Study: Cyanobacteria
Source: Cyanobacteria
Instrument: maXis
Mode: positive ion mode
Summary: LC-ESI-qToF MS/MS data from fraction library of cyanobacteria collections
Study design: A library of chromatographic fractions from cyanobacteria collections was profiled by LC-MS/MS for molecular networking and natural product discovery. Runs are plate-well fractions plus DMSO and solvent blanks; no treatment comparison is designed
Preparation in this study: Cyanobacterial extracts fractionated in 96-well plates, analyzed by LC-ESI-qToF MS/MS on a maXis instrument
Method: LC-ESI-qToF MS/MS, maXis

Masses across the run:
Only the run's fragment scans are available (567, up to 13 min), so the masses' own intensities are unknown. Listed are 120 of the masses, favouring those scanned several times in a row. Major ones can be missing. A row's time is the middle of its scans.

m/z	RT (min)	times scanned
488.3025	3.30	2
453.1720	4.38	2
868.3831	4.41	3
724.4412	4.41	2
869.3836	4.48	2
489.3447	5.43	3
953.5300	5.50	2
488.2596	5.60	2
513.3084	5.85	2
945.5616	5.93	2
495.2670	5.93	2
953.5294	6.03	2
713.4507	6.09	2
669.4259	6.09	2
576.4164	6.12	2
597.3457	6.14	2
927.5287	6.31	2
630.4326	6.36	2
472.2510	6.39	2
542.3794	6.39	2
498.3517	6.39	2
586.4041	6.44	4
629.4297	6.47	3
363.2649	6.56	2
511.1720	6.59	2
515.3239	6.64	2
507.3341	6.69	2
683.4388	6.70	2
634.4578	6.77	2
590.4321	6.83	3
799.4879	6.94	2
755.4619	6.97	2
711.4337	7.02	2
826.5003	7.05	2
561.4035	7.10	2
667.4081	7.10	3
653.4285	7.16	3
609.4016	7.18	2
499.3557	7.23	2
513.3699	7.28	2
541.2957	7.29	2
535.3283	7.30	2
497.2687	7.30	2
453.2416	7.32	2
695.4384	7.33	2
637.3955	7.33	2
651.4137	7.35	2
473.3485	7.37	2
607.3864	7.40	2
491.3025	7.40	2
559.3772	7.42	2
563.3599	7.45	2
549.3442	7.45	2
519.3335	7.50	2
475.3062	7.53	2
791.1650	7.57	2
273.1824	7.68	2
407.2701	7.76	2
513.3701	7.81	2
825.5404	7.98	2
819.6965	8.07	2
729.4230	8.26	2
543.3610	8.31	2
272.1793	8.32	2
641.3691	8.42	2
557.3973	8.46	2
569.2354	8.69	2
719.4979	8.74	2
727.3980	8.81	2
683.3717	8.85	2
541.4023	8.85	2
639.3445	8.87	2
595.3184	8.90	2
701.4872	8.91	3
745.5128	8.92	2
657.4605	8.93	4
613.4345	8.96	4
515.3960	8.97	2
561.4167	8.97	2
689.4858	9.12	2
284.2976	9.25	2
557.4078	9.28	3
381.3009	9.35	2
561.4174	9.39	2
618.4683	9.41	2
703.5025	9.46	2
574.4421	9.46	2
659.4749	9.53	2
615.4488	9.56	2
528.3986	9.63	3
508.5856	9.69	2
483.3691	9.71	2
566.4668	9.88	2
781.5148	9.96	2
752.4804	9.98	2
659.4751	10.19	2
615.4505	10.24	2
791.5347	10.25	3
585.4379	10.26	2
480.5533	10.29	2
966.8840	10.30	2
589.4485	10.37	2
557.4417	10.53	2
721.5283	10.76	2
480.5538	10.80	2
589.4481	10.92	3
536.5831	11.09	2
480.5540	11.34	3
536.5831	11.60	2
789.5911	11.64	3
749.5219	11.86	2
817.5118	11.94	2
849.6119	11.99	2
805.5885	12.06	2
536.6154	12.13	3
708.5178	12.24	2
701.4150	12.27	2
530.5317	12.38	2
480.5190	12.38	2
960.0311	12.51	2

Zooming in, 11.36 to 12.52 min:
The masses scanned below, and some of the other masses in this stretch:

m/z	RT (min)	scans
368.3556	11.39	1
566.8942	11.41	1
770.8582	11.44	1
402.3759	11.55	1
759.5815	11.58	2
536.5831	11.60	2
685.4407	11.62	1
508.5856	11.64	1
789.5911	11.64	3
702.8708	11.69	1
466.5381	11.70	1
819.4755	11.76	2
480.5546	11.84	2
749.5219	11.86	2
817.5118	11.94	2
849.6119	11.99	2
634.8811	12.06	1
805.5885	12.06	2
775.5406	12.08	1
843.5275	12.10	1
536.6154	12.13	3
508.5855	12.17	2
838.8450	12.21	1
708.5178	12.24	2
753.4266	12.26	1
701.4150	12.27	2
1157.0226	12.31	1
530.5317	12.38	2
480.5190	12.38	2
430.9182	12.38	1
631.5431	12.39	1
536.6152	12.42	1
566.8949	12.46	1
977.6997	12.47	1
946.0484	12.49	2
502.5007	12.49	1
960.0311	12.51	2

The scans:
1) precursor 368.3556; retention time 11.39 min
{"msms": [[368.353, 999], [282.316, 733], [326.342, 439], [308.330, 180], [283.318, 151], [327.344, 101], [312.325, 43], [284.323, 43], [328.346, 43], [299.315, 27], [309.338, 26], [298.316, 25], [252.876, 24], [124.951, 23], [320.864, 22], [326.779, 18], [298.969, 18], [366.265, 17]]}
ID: Ion C23H46NO2+, likely [M+H]+ of C23H45NO2; structure open. Confidence 0.71.
Peak assignments:
  282.316 C19H40N+ loss of C4H6O2
  308.330 C21H42N+ loss of C2H4O2
  312.325 C20H42NO+ loss of C3H4O
  326.342 C21H44NO+ loss of C2H2O
  368.353 C23H46NO2+ (precursor)

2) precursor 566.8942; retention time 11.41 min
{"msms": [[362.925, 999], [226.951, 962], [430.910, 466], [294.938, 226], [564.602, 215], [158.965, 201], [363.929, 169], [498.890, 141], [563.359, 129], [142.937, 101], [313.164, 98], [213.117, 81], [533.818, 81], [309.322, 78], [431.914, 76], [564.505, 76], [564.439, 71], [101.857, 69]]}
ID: Reads as inorganic or metal-containing ion. Confidence 0.80.

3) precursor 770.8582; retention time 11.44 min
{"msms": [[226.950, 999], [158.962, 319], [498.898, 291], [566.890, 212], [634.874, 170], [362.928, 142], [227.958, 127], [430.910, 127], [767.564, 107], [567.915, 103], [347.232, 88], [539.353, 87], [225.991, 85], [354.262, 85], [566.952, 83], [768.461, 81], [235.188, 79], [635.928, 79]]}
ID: Probably not a sample metabolite as such: salt cluster ion, C11H7O18F6Na10+. A better scan would help confirm this. Confidence 0.85.

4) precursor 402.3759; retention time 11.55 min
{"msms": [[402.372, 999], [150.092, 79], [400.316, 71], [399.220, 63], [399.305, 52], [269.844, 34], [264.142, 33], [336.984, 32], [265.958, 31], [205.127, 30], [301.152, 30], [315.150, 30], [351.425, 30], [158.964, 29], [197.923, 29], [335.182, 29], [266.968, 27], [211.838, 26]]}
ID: Best ion formula, uncertain: C27H48NO+. A better scan would help confirm this.

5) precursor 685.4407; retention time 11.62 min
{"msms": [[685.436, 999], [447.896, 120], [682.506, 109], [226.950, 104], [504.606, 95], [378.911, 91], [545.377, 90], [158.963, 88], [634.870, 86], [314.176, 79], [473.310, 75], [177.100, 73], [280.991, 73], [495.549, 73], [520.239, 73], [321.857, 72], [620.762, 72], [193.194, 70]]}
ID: Ion formula C42H63NaO4P+; adduct and structure open. This ion alone may not settle the call.

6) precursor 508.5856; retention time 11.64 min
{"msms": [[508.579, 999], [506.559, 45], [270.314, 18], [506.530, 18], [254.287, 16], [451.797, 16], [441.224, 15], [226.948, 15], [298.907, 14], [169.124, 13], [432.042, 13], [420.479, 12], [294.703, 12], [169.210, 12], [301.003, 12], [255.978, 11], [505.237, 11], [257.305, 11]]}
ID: Best ion formula, uncertain: C35H74N+. A better scan would help confirm this.

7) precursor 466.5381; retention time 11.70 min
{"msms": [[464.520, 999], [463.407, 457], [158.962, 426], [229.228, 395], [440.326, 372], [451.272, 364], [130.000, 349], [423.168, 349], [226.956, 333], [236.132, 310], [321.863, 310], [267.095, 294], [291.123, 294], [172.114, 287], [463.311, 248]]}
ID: Best ion formula, uncertain: C32H68N+. A better scan would help confirm this.

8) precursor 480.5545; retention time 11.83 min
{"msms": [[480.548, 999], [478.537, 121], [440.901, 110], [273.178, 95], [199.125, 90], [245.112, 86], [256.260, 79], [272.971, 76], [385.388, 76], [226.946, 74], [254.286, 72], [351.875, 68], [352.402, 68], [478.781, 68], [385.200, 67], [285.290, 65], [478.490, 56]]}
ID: Best ion formula, uncertain: C33H70N+. A better scan would help confirm this.

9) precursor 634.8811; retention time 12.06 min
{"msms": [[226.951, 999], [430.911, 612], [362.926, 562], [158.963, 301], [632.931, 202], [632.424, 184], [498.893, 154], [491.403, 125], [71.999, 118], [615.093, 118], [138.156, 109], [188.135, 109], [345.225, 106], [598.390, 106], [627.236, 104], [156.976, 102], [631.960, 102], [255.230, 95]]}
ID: Reads as salt cluster ion. A better scan would help confirm this. Confidence 0.58.

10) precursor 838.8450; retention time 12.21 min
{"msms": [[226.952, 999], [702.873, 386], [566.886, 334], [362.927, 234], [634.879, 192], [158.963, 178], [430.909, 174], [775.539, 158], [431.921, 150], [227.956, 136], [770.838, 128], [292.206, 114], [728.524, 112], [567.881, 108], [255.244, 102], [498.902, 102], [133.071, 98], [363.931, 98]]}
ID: Probably not a sample metabolite as such: salt cluster ion, C12H8O20F6Na11+. A better scan would help confirm this. Confidence 0.90.

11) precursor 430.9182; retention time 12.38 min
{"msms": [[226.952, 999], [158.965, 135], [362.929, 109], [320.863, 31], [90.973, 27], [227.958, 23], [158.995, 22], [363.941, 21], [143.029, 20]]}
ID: Reads as inorganic or metal-containing ion. Confidence 0.80.

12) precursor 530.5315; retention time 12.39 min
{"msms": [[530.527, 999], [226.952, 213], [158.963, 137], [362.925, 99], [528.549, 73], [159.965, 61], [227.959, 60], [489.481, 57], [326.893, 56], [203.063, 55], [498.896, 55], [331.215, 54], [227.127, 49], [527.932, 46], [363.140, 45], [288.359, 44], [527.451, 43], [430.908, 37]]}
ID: Best ion formula, uncertain: C34H69NNaO+. This ion alone may not settle the call.

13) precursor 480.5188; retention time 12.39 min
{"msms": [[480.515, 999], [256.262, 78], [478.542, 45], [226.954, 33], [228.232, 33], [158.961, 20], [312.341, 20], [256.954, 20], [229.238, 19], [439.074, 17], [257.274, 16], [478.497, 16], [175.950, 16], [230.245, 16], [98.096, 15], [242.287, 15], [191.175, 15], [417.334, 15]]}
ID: Best ion formula, uncertain: C32H66NO+. A better scan would help confirm this.

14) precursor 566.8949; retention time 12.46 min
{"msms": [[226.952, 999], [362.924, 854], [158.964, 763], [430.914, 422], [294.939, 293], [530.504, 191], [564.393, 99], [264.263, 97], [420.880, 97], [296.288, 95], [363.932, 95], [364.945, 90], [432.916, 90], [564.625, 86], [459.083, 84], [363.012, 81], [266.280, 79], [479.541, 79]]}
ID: Reads as inorganic or metal-containing ion. Confidence 0.80.

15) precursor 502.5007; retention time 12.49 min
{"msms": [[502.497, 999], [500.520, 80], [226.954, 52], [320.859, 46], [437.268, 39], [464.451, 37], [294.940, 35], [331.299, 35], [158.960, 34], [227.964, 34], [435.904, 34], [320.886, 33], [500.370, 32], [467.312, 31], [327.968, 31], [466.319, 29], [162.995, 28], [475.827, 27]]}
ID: Best ion formula, uncertain: C32H65NNaO+. This ion alone may not settle the call.

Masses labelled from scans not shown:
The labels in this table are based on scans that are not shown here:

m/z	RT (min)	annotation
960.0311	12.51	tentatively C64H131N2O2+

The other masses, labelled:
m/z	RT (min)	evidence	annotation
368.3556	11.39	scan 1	probably C23H45NO2 [M+H]+
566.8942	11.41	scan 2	probably an inorganic or metal-containing ion
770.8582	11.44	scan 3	probably a salt cluster ion
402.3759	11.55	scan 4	tentatively C27H48NO+
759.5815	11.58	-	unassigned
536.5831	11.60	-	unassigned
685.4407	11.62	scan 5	probably C42H63NaO4P+
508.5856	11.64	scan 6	tentatively C35H74N+
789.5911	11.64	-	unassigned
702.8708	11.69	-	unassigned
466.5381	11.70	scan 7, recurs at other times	tentatively C32H68N+ (perhaps background, or a peak's tail)
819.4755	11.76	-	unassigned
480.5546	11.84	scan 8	tentatively C33H70N+
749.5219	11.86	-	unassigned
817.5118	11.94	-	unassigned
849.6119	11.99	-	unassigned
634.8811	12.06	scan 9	probably a salt cluster ion
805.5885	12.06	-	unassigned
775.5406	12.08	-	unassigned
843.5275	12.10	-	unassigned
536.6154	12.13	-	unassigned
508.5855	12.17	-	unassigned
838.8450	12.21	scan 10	probably a salt cluster ion
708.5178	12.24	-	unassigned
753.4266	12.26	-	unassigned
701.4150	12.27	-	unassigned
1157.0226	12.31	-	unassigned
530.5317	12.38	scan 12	tentatively C34H69NNaO+
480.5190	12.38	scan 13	tentatively C32H66NO+
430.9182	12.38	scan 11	probably an inorganic or metal-containing ion
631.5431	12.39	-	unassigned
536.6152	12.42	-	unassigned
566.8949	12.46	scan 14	probably an inorganic or metal-containing ion
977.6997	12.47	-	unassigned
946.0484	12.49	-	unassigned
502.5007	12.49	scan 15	tentatively C32H65NNaO+